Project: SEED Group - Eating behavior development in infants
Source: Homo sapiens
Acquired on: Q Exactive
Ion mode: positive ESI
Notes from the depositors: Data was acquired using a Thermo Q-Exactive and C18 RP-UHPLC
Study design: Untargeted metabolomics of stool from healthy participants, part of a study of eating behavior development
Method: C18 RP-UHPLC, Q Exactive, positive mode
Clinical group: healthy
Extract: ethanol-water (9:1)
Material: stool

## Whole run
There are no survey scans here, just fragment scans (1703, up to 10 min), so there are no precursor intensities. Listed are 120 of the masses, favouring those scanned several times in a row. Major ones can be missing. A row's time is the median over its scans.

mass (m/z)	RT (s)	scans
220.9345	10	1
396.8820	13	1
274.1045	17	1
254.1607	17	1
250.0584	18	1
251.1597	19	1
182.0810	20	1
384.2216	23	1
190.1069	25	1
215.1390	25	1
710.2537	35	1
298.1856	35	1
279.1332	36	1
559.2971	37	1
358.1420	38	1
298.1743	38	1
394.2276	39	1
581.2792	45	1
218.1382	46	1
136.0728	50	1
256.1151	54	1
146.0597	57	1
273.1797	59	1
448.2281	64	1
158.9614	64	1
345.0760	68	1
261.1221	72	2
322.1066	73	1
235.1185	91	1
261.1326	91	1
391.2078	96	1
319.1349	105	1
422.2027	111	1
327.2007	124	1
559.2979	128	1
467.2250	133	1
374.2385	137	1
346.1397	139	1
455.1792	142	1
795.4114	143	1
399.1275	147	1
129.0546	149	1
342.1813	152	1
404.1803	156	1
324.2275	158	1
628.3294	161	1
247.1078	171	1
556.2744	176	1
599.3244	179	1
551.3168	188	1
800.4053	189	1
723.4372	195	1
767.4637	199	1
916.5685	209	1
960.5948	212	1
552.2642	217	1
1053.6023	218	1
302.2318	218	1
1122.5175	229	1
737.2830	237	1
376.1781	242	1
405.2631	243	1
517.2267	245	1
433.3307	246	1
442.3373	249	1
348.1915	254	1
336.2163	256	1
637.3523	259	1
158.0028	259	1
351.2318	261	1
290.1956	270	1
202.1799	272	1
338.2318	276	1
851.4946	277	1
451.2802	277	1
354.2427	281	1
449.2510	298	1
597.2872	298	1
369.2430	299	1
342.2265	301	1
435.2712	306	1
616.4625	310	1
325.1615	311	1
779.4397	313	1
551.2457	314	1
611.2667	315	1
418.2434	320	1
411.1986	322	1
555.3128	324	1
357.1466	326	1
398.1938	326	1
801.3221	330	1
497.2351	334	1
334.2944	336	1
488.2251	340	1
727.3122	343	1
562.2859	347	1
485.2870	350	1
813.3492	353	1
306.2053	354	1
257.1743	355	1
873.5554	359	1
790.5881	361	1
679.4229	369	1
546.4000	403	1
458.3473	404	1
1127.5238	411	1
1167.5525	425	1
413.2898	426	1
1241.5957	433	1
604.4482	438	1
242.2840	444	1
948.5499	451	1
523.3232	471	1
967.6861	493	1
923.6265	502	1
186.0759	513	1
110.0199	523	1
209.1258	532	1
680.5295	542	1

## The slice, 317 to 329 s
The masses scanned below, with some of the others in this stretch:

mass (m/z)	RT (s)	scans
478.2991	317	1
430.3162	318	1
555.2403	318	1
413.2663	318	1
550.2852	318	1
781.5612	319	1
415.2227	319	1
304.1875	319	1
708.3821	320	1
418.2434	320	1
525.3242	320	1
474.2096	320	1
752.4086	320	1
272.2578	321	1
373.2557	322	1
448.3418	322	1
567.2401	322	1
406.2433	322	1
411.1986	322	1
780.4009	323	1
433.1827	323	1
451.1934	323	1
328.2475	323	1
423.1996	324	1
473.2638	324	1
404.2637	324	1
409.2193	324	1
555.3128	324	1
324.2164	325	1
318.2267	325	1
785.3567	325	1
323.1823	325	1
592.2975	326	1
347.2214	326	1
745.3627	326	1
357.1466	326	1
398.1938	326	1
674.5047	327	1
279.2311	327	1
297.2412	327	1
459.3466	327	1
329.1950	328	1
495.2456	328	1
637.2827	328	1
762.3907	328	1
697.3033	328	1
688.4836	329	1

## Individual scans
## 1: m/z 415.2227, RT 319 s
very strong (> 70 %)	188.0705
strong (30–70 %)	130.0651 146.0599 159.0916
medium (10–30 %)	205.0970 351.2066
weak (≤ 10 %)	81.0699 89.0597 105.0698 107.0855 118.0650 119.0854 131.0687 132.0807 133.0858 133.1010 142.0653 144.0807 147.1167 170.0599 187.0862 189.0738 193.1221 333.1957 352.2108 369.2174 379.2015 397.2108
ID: Ion C23H31N2O5+, likely [M+H]+ of C23H30N2O5; structure open. Confidence 0.97. Likely class: Carboxylic acids and derivatives.
Peaks: m/z 130.0651 C9H8N+ | m/z 132.0807 C9H10N+ | m/z 144.0807 C10H10N+ | m/z 146.0599 C9H8NO+ | m/z 147.1167 C11H15+ | m/z 159.0916 C10H11N2+ | m/z 170.0599 C11H8NO+ | m/z 188.0705 C11H10NO2+ | m/z 205.0970 C11H13N2O2+ | m/z 351.2066 C22H27N2O2+ (CH2O2 + H2O lost) | m/z 369.2174 C22H29N2O3+ (CH2O2 lost)

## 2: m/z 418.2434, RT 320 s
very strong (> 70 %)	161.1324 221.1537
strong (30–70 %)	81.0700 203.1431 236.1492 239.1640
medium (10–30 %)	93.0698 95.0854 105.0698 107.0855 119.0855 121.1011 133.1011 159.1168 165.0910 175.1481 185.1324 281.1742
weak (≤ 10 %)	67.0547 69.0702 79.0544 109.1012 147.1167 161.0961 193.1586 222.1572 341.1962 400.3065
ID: The ion is C20H36NO8+. Confidence 1.00.
Peaks: m/z 67.0547 C5H7+ | m/z 69.0702 C5H9+ | m/z 79.0544 C6H7+ | m/z 81.0700 C6H9+ | m/z 93.0698 C7H9+ | m/z 95.0854 C7H11+ | m/z 105.0698 C8H9+ | m/z 107.0855 C8H11+ | m/z 109.1012 C8H13+ | m/z 119.0855 C9H11+ | m/z 121.1011 C9H13+ | m/z 147.1167 C11H15+ | m/z 159.1168 C12H15+ | m/z 161.0961 C11H13O+ | m/z 161.1324 C12H17+ | m/z 165.0910 C10H13O2+ | m/z 175.1481 C13H19+ | m/z 185.1324 C14H17+ | m/z 193.1586 C13H21O+ | m/z 203.1431 C14H19O+ | m/z 221.1537 C14H21O2+ | m/z 236.1492 C10H22NO5+ | m/z 239.1640 C14H23O3+ | m/z 281.1742 C16H25O4+ | m/z 341.1962 C18H29O6+ (C2H7NO2 lost)

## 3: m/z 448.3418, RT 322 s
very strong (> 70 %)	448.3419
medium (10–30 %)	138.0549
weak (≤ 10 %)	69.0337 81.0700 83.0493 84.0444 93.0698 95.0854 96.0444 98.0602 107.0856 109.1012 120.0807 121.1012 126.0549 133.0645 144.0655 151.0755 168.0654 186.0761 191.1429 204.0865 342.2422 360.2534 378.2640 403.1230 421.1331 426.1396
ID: Best ion formula, uncertain: C27H46NO4+. Confidence 0.88.
Peaks: m/z 69.0337 C4H5O+ | m/z 81.0700 C6H9+ | m/z 83.0493 C5H7O+ | m/z 84.0444 C4H6NO+ | m/z 93.0698 C7H9+ | m/z 95.0854 C7H11+ | m/z 96.0444 C5H6NO+ | m/z 98.0602 C5H8NO+ | m/z 107.0856 C8H11+ | m/z 109.1012 C8H13+ | m/z 120.0807 C8H10N+ | m/z 121.1012 C9H13+ | m/z 126.0549 C6H8NO2+ | m/z 133.0645 C9H9O+ | m/z 138.0549 C7H8NO2+ | m/z 144.0655 C6H10NO3+ | m/z 151.0755 C9H11O2+ | m/z 168.0654 C8H10NO3+ | m/z 186.0761 C8H12NO4+ | m/z 191.1429 C13H19O+ | m/z 360.2534 C22H34NO3+ (C5H12O lost) | m/z 378.2640 C22H36NO4+ (C5H10 lost) | m/z 448.3419 precursor

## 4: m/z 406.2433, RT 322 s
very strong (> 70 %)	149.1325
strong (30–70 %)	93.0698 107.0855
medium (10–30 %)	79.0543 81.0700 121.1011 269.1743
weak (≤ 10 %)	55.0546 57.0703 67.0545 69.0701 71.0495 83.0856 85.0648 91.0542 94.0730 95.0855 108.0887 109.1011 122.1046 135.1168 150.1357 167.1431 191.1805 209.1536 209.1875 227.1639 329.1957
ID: Ion C19H36NO8+, likely [M+NH4]+ of C19H32O8; structure open. Confidence 1.00. Likely class: Carboxylic acids and derivatives.
Peaks: m/z 67.0545 C5H7+ | m/z 69.0701 C5H9+ | m/z 79.0543 C6H7+ | m/z 81.0700 C6H9+ | m/z 83.0856 C6H11+ | m/z 85.0648 C5H9O+ | m/z 93.0698 C7H9+ | m/z 95.0855 C7H11+ | m/z 107.0855 C8H11+ | m/z 121.1011 C9H13+ | m/z 149.1325 C11H17+ | m/z 209.1536 C13H21O2+ | m/z 269.1743 C15H25O4+ | m/z 329.1957 C17H29O6+ (C2H7NO2 lost)

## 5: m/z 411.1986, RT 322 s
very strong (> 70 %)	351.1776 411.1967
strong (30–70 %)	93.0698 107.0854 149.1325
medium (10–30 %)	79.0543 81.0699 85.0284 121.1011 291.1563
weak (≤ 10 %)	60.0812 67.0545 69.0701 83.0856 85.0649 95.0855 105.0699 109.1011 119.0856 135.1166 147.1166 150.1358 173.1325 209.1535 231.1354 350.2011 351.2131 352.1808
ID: Appears at about the same time as scan 4, and together they fit one molecule, C19H32O8, as [M+NH4]+ there and [M+Na]+ here. The ion is then C19H32NaO8+.
Peaks: m/z 67.0545 C5H7+ | m/z 69.0701 C5H9+ | m/z 79.0543 C6H7+ | m/z 81.0699 C6H9+ | m/z 83.0856 C6H11+ | m/z 85.0284 C4H5O2+ | m/z 85.0649 C5H9O+ | m/z 93.0698 C7H9+ | m/z 95.0855 C7H11+ | m/z 105.0699 C8H9+ | m/z 107.0854 C8H11+ | m/z 109.1011 C8H13+ | m/z 119.0856 C9H11+ | m/z 121.1011 C9H13+ | m/z 135.1166 C10H15+ | m/z 147.1166 C11H15+ | m/z 149.1325 C11H17+ | m/z 231.1354 C13H20NaO2+ | m/z 291.1563 C15H24NaO4+ | m/z 351.1776 C17H28NaO6+ (C2H4O2 lost) | m/z 411.1967 precursor

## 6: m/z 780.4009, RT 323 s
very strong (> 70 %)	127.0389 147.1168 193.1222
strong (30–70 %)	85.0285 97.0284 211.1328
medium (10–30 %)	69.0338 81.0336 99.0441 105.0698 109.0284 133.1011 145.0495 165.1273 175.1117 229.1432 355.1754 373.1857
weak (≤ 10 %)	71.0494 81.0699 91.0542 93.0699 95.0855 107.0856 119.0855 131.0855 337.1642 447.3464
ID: Ion C36H62NO17+, likely [M+NH4]+ of C36H58O17; structure open. Confidence 0.97.
Peaks: m/z 69.0338 C4H5O+ | m/z 71.0494 C4H7O+ | m/z 81.0336 C5H5O+ | m/z 81.0699 C6H9+ | m/z 85.0285 C4H5O2+ | m/z 91.0542 C7H7+ | m/z 93.0699 C7H9+ | m/z 95.0855 C7H11+ | m/z 97.0284 C5H5O2+ | m/z 99.0441 C5H7O2+ | m/z 105.0698 C8H9+ | m/z 107.0856 C8H11+ | m/z 109.0284 C6H5O2+ | m/z 119.0855 C9H11+ | m/z 127.0389 C6H7O3+ | m/z 131.0855 C10H11+ | m/z 145.0495 C6H9O4+ | m/z 147.1168 C11H15+ | m/z 165.1273 C11H17O+ | m/z 175.1117 C12H15O+ | m/z 193.1222 C12H17O2+ | m/z 211.1328 C12H19O3+ | m/z 229.1432 C12H21O4+ | m/z 337.1642 C18H25O6+ | m/z 355.1754 C18H27O7+ | m/z 373.1857 C18H29O8+ | m/z 447.3464 C28H47O4+

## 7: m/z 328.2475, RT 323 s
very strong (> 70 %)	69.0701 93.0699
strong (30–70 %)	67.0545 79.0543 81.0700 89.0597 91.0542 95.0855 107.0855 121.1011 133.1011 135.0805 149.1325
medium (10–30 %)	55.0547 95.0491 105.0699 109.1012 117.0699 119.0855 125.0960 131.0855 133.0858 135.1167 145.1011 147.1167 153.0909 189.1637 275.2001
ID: Ion C18H34NO4+, likely [M+NH4]+ of C18H30O4; structure open. Confidence 0.86.
Peaks: m/z 55.0547 C4H7+ | m/z 67.0545 C5H7+ | m/z 69.0701 C5H9+ | m/z 79.0543 C6H7+ | m/z 81.0700 C6H9+ | m/z 91.0542 C7H7+ | m/z 93.0699 C7H9+ | m/z 95.0491 C6H7O+ | m/z 95.0855 C7H11+ | m/z 105.0699 C8H9+ | m/z 107.0855 C8H11+ | m/z 109.1012 C8H13+ | m/z 117.0699 C9H9+ | m/z 119.0855 C9H11+ | m/z 121.1011 C9H13+ | m/z 125.0960 C8H13O+ | m/z 131.0855 C10H11+ | m/z 135.0805 C9H11O+ | m/z 135.1167 C10H15+ | m/z 145.1011 C11H13+ | m/z 147.1167 C11H15+ | m/z 149.1325 C11H17+ | m/z 153.0909 C9H13O2+ | m/z 275.2001 C18H27O2+ (2 H2O + NH3 lost)

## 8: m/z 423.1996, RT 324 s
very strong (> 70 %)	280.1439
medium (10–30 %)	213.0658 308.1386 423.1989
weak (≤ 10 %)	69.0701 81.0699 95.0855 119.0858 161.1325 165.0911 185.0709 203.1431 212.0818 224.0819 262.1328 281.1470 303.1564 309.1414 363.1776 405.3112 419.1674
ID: Ion C23H27N4O4+, likely [M+H]+ of C23H26N4O4; structure open. Confidence 0.95. Likely class: Carboxylic acids and derivatives.
Structure candidates for C23H26N4O4 [M+H]+, most likely first: CCC(C)C(NC(=O)c1cc2c(cn1)[nH]c1ccccc12)C(=O)N1CCCC1C(=O)O: 0.18 | CC(C)CC(NC(=O)c1cc2c(cn1)[nH]c1ccccc12)C(=O)N1CCCC1C(=O)O: 0.15 | something else: 0.67
Peaks: m/z 185.0709 C11H9N2O+ | m/z 213.0658 C12H9N2O2+ | m/z 280.1439 C17H18N3O+ | m/z 308.1386 C18H18N3O2+ | m/z 423.1989 precursor

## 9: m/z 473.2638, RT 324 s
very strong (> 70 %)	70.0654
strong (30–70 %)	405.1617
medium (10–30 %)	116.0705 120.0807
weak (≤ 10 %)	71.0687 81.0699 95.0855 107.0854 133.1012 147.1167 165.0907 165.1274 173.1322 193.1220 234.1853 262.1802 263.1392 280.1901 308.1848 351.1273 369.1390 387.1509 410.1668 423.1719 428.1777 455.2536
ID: The ion is C26H37N2O6+. Confidence 0.97.
Peaks: m/z 70.0654 C4H8N+ | m/z 116.0705 C5H10NO2+ | m/z 120.0807 C8H10N+ | m/z 280.1901 C16H26NO3+ | m/z 308.1848 C17H26NO4+ | m/z 455.2536 C26H35N2O5+ (H2O lost)

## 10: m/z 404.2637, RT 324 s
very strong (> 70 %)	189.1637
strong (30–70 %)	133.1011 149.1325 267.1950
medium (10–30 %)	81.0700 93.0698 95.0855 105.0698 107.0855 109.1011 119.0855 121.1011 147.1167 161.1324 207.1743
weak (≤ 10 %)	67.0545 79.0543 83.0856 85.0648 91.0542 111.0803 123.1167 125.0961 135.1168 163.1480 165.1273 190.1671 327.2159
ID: Ion C20H38NO7+, likely [M+NH4]+ of C20H34O7; structure open. Confidence 0.99.
Peaks: m/z 67.0545 C5H7+ | m/z 79.0543 C6H7+ | m/z 81.0700 C6H9+ | m/z 91.0542 C7H7+ | m/z 93.0698 C7H9+ | m/z 95.0855 C7H11+ | m/z 105.0698 C8H9+ | m/z 107.0855 C8H11+ | m/z 109.1011 C8H13+ | m/z 111.0803 C7H11O+ | m/z 119.0855 C9H11+ | m/z 121.1011 C9H13+ | m/z 123.1167 C9H15+ | m/z 125.0961 C8H13O+ | m/z 135.1168 C10H15+ | m/z 147.1167 C11H15+ | m/z 149.1325 C11H17+ | m/z 161.1324 C12H17+ | m/z 165.1273 C11H17O+ | m/z 189.1637 C14H21+ | m/z 207.1743 C14H23O+ | m/z 267.1950 C16H27O3+ | m/z 327.2159 C18H31O5+ (C2H7NO2 lost)

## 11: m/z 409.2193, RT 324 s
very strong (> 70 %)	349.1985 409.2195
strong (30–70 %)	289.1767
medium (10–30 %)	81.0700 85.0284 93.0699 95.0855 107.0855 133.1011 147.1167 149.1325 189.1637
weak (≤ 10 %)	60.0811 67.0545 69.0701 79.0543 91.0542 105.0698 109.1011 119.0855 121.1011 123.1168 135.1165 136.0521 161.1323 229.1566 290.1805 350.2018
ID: Elutes with scan 10, and the two masses fit one molecule, C20H34O7, as [M+NH4]+ there and [M+Na]+ here. So this ion is probably C20H34NaO7+.
Peaks: m/z 67.0545 C5H7+ | m/z 69.0701 C5H9+ | m/z 79.0543 C6H7+ | m/z 81.0700 C6H9+ | m/z 85.0284 C4H5O2+ | m/z 91.0542 C7H7+ | m/z 93.0699 C7H9+ | m/z 95.0855 C7H11+ | m/z 105.0698 C8H9+ | m/z 107.0855 C8H11+ | m/z 109.1011 C8H13+ | m/z 119.0855 C9H11+ | m/z 121.1011 C9H13+ | m/z 147.1167 C11H15+ | m/z 149.1325 C11H17+ | m/z 161.1323 C12H17+ | m/z 189.1637 C14H21+ | m/z 229.1566 C14H22NaO+ | m/z 289.1767 C16H26NaO3+ | m/z 349.1985 C18H30NaO5+ (C2H4O2 lost) | m/z 409.2195 precursor

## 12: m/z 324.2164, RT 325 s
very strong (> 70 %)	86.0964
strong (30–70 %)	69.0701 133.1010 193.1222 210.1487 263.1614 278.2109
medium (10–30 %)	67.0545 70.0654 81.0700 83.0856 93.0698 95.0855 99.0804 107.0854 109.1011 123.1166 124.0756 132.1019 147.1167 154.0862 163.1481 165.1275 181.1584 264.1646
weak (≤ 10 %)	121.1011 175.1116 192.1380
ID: Tentatively JA-L-Ile, CCC=CCC1C(=O)CCC1CC(=O)NC(C(=O)O)C(C)CC or a related isomer (C18H29NO4, [M+H]+). Confidence 0.50. Likely class: Carboxylic acids and derivatives.
Structure candidates for C18H29NO4 [M+H]+, most likely first: JA-L-Ile, CCC=CCC1C(=O)CCC1CC(=O)NC(C(=O)O)C(C)CC: 0.32 | CCC=CCC1C(=O)CCC1CC(=O)NC(CC(C)C)C(=O)O: 0.05 | something else: 0.63
Peaks: m/z 67.0545 C5H7+ | m/z 69.0701 C5H9+ | m/z 70.0654 C4H8N+ | m/z 81.0700 C6H9+ | m/z 83.0856 C6H11+ | m/z 86.0964 C5H12N+ | m/z 93.0698 C7H9+ | m/z 95.0855 C7H11+ | m/z 99.0804 C6H11O+ | m/z 107.0854 C8H11+ | m/z 109.1011 C8H13+ | m/z 121.1011 C9H13+ | m/z 123.1166 C9H15+ | m/z 124.0756 C7H10NO+ | m/z 132.1019 C6H14NO2+ | m/z 147.1167 C11H15+ | m/z 154.0862 C8H12NO2+ | m/z 163.1481 C12H19+ | m/z 165.1275 C11H17O+ | m/z 175.1116 C12H15O+ | m/z 181.1584 C12H21O+ | m/z 192.1380 C12H18NO+ | m/z 193.1222 C12H17O2+ | m/z 210.1487 C12H20NO2+ | m/z 278.2109 C17H28NO2+ (CH2O2 lost)

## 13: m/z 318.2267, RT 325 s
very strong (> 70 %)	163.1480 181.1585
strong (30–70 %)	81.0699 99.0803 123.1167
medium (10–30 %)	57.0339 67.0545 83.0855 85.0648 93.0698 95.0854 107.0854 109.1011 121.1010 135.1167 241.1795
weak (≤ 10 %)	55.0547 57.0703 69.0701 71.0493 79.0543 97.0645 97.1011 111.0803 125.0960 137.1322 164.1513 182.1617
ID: Ion C16H32NO5+, likely [M+NH4]+ of C16H28O5; structure open. Confidence 0.92.
Peaks: m/z 57.0339 C3H5O+ | m/z 67.0545 C5H7+ | m/z 69.0701 C5H9+ | m/z 71.0493 C4H7O+ | m/z 81.0699 C6H9+ | m/z 83.0855 C6H11+ | m/z 85.0648 C5H9O+ | m/z 93.0698 C7H9+ | m/z 95.0854 C7H11+ | m/z 97.1011 C7H13+ | m/z 99.0803 C6H11O+ | m/z 107.0854 C8H11+ | m/z 109.1011 C8H13+ | m/z 121.1010 C9H13+ | m/z 123.1167 C9H15+ | m/z 135.1167 C10H15+ | m/z 163.1480 C12H19+ | m/z 181.1585 C12H21O+ | m/z 241.1795 C14H25O3+ (C2H7NO2 lost)

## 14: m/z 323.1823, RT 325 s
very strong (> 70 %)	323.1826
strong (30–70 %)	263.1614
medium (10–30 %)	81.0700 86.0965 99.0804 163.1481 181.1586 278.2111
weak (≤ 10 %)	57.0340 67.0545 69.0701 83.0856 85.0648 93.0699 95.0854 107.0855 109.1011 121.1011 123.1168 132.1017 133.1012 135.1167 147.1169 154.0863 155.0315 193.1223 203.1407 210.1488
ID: Appears at about the same time as scan 13, and together they fit one molecule, C16H28O5, as [M+NH4]+ there and [M+Na]+ here. From this scan alone: Precursor loses C2H4O2 to 263.1614. By mass alone: 163.1481 C12H19+, 147.1169 C11H15+, 135.1167 C10H15+, 132.1017 C6H14NO2+, 123.1168 C9H15+, 121.1011 C9H13+, 109.1011 C8H13+, 107.0855 C8H11+, 99.0804 C6H11O+, 95.0854 C7H11+, 93.0699 C7H9+, 86.0965 C5H12N+, 85.0648 C5H9O+, 83.0856 C6H11+, 81.0700 C6H9+, 69.0701 C5H9+, 67.0545 C5H7+, 57.0340 C3H5O+. Often a marker: 86.0965 (leucine or isoleucine immonium); isomers are possible.

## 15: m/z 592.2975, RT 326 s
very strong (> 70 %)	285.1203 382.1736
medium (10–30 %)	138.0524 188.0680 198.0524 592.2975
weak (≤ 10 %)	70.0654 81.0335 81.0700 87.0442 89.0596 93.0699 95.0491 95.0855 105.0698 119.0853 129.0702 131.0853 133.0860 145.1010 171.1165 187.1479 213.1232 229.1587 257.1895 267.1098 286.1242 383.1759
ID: By mass alone: 171.1165 C13H15+, 89.0596 C4H9O2+, 70.0654 C4H8N+.

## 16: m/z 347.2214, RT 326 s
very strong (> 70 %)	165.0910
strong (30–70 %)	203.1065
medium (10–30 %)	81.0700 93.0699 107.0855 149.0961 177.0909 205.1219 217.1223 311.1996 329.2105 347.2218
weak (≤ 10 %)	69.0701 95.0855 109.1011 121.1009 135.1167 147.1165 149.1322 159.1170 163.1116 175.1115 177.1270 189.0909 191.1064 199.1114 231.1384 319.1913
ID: The ion is C21H31O4+. Confidence 1.00.
Peaks: m/z 69.0701 C5H9+ | m/z 81.0700 C6H9+ | m/z 93.0699 C7H9+ | m/z 95.0855 C7H11+ | m/z 107.0855 C8H11+ | m/z 109.1011 C8H13+ | m/z 121.1009 C9H13+ | m/z 135.1167 C10H15+ | m/z 147.1165 C11H15+ | m/z 149.0961 C10H13O+ | m/z 149.1322 C11H17+ | m/z 159.1170 C12H15+ | m/z 163.1116 C11H15O+ | m/z 165.0910 C10H13O2+ | m/z 175.1115 C12H15O+ | m/z 177.0909 C11H13O2+ | m/z 177.1270 C12H17O+ | m/z 189.0909 C12H13O2+ | m/z 191.1064 C12H15O2+ | m/z 199.1114 C14H15O+ | m/z 203.1065 C13H15O2+ | m/z 205.1219 C13H17O2+ | m/z 217.1223 C14H17O2+ | m/z 231.1384 C15H19O2+ | m/z 311.1996 C21H27O2+ (2 H2O lost) | m/z 319.1913 C19H27O4+ (C2H4 lost) | m/z 329.2105 C21H29O3+ (H2O lost) | m/z 347.2218 precursor

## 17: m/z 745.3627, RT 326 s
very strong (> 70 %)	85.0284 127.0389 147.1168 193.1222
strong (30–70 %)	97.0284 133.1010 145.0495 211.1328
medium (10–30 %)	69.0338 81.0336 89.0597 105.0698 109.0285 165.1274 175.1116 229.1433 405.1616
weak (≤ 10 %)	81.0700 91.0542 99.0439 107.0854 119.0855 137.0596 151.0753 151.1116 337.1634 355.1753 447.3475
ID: Appears at about the same time as scan 6, and together they fit one molecule, C36H58O17, as [M+NH4]+ there and [M+H-H2O]+ here. So this ion is probably C36H57O16+.
Peaks: m/z 69.0338 C4H5O+ | m/z 81.0336 C5H5O+ | m/z 81.0700 C6H9+ | m/z 85.0284 C4H5O2+ | m/z 89.0597 C4H9O2+ | m/z 91.0542 C7H7+ | m/z 97.0284 C5H5O2+ | m/z 99.0439 C5H7O2+ | m/z 105.0698 C8H9+ | m/z 107.0854 C8H11+ | m/z 109.0285 C6H5O2+ | m/z 119.0855 C9H11+ | m/z 127.0389 C6H7O3+ | m/z 137.0596 C8H9O2+ | m/z 145.0495 C6H9O4+ | m/z 147.1168 C11H15+ | m/z 151.0753 C9H11O2+ | m/z 151.1116 C10H15O+ | m/z 165.1274 C11H17O+ | m/z 175.1116 C12H15O+ | m/z 193.1222 C12H17O2+ | m/z 211.1328 C12H19O3+ | m/z 229.1433 C12H21O4+ | m/z 337.1634 C18H25O6+ | m/z 355.1753 C18H27O7+ | m/z 405.1616 C14H29O13+ | m/z 447.3475 C28H47O4+

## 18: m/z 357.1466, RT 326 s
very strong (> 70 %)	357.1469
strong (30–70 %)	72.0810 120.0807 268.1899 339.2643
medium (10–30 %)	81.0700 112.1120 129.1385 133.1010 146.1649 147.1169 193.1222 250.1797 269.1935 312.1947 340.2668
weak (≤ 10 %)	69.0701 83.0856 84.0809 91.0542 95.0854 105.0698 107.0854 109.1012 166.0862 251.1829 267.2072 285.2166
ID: By mass alone: 147.1169 C11H15+, 146.1649 C7H20N3+, 129.1385 C7H17N2+, 120.0807 C8H10N+, 112.1120 C7H14N+, 109.1012 C8H13+, 107.0854 C8H11+, 105.0698 C8H9+, 95.0854 C7H11+, 91.0542 C7H7+, 84.0809 C5H10N+, 83.0856 C6H11+, 81.0700 C6H9+, 72.0810 C4H10N+, 69.0701 C5H9+. Often a marker: 120.0807 (phenylalanine immonium); isomers are possible.

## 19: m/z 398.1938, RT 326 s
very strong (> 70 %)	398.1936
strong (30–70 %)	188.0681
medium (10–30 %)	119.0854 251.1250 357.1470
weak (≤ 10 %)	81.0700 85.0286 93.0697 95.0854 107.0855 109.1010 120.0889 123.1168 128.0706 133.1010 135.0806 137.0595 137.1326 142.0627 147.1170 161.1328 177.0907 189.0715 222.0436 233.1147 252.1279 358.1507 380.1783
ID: Best ion formula, uncertain: C21H29NNaO5+. Confidence 0.55.
Peaks: m/z 81.0700 C6H9+ | m/z 95.0854 C7H11+ | m/z 119.0854 C9H11+ | m/z 142.0627 C8H9NNa+ | m/z 188.0681 C9H11NNaO2+ | m/z 251.1250 C12H20NaO4+ | m/z 398.1936 precursor

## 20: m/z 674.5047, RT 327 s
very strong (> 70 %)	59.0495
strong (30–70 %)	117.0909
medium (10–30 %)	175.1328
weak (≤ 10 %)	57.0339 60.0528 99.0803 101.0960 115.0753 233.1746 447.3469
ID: PPG (11), CC(O)COC(C)COC(C)COC(C)COC(C)COC(C)COC(C)COC(C)COC(C)COC(C)COC(C)CO; C33H68O12, [M+NH4]+. No standard was run. Confidence 0.94. Likely class: Organooxygen compounds.
Structure candidates for C33H68O12 [M+NH4]+, most likely first: PPG (11), CC(O)COC(C)COC(C)COC(C)COC(C)COC(C)COC(C)COC(C)COC(C)COC(C)COC(C)CO: 0.94 | something else: 0.06
Peaks: m/z 57.0339 C3H5O+ | m/z 59.0495 C3H7O+ | m/z 115.0753 C6H11O2+ | m/z 117.0909 C6H13O2+ | m/z 175.1328 C9H19O3+

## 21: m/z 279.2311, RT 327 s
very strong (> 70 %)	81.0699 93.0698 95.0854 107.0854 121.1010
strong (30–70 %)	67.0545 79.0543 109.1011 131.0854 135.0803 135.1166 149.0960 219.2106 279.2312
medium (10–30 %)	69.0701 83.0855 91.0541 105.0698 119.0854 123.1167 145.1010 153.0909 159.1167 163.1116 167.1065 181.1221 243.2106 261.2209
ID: The ion is C18H31O2+. Confidence 1.00. Likely class: Fatty Acyls.
Peaks: m/z 67.0545 C5H7+ | m/z 69.0701 C5H9+ | m/z 79.0543 C6H7+ | m/z 81.0699 C6H9+ | m/z 83.0855 C6H11+ | m/z 91.0541 C7H7+ | m/z 93.0698 C7H9+ | m/z 95.0854 C7H11+ | m/z 105.0698 C8H9+ | m/z 107.0854 C8H11+ | m/z 109.1011 C8H13+ | m/z 119.0854 C9H11+ | m/z 121.1010 C9H13+ | m/z 123.1167 C9H15+ | m/z 131.0854 C10H11+ | m/z 135.0803 C9H11O+ | m/z 135.1166 C10H15+ | m/z 145.1010 C11H13+ | m/z 149.0960 C10H13O+ | m/z 153.0909 C9H13O2+ | m/z 163.1116 C11H15O+ | m/z 167.1065 C10H15O2+ | m/z 181.1221 C11H17O2+ (C7H14 lost) | m/z 219.2106 C16H27+ (C2H4O2 lost) | m/z 243.2106 C18H27+ (2 H2O lost) | m/z 261.2209 C18H29O+ (H2O lost) | m/z 279.2312 precursor

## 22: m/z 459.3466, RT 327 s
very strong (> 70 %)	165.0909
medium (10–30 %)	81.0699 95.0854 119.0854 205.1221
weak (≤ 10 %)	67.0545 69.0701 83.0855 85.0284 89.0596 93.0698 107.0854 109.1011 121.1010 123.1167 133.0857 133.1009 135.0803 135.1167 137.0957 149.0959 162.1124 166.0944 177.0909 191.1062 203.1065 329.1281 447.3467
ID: The ion is C29H47O4+. Confidence 1.00. Likely class: Prenol lipids.
Structure candidates for C29H46O4 [M+H]+, most likely first: CC(=CCCC(C)CCCC(C)CCCC1(C)CCc2c(C)c(O)c(C)c(C)c2O1)C(=O)O (in silico): 0.09 | Cc1c(C)c2c(c(C=O)c1O)CCC(C)(C(=O)CCC(C)CCCC(C)CCCC(C)C)O2: 0.06 | something else: 0.85
Peaks: m/z 67.0545 C5H7+ | m/z 69.0701 C5H9+ | m/z 81.0699 C6H9+ | m/z 85.0284 C4H5O2+ | m/z 93.0698 C7H9+ | m/z 95.0854 C7H11+ | m/z 107.0854 C8H11+ | m/z 109.1011 C8H13+ | m/z 119.0854 C9H11+ | m/z 121.1010 C9H13+ | m/z 123.1167 C9H15+ | m/z 135.0803 C9H11O+ | m/z 165.0909 C10H13O2+ | m/z 177.0909 C11H13O2+ | m/z 205.1221 C13H17O2+

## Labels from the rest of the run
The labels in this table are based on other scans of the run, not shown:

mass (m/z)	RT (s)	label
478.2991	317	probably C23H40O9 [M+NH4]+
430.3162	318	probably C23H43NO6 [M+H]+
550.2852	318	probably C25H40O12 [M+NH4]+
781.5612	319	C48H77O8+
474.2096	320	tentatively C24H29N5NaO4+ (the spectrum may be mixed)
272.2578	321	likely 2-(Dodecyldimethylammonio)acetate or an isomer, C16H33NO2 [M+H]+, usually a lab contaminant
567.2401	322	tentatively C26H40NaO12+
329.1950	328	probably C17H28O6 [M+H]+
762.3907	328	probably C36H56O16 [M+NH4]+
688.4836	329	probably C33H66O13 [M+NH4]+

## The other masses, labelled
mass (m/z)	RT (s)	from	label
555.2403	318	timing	probably [M+Na]+ of the molecule that gives 550.2852 (C25H40O12)
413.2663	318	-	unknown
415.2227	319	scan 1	probably C23H30N2O5 [M+H]+
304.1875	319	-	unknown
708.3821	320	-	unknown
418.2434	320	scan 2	C20H36NO8+
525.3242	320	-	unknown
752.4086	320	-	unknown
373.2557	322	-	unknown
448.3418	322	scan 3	tentatively C27H46NO4+
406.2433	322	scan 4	probably C19H32O8 [M+NH4]+
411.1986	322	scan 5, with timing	probably [M+Na]+ of the molecule that gives 406.2433 (C19H32O8)
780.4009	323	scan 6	probably C36H58O17 [M+NH4]+
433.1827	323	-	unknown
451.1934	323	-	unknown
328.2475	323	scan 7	probably C18H30O4 [M+NH4]+
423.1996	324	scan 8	probably C23H26N4O4 [M+H]+
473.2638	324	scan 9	C26H37N2O6+
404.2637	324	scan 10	probably C20H34O7 [M+NH4]+
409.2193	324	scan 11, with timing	probably [M+Na]+ of the molecule that gives 404.2637 (C20H34O7)
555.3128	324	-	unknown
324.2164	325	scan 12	tentatively JA-L-Ile or an isomer, C18H29NO4 [M+H]+
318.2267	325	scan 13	probably C16H28O5 [M+NH4]+
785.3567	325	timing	probably [M+Na]+ of the molecule that gives 780.4009 (C36H58O17)
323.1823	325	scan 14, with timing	probably [M+Na]+ of the molecule that gives 318.2267 (C16H28O5)
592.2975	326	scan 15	unknown
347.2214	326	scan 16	C21H31O4+
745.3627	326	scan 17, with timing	probably [M+H-H2O]+ of the molecule that gives 780.4009 (C36H58O17)
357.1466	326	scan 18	unknown
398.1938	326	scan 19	tentatively C21H29NNaO5+
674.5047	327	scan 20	PPG (11), C33H68O12 [M+NH4]+, usually a lab contaminant
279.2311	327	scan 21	C18H31O2+
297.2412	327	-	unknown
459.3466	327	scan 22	C29H47O4+
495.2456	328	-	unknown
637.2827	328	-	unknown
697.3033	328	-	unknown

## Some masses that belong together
- At 318 s, 2 masses probably come from one molecule, C25H40O12: 550.2852 [M+NH4]+ and 555.2403 [M+Na]+.
- At 322 s, 2 masses probably come from one molecule, C19H32O8: 406.2433 [M+NH4]+ and 411.1986 [M+Na]+.
- At 323 s, 3 masses probably come from one molecule, C36H58O17: 780.4009 [M+NH4]+, 785.3567 [M+Na]+ and 745.3627 [M+H-H2O]+.
- At 324 s, 2 masses probably come from one molecule, C20H34O7: 404.2637 [M+NH4]+ and 409.2193 [M+Na]+.
- At 325 s, 2 masses probably come from one molecule, C16H28O5: 318.2267 [M+NH4]+ and 323.1823 [M+Na]+.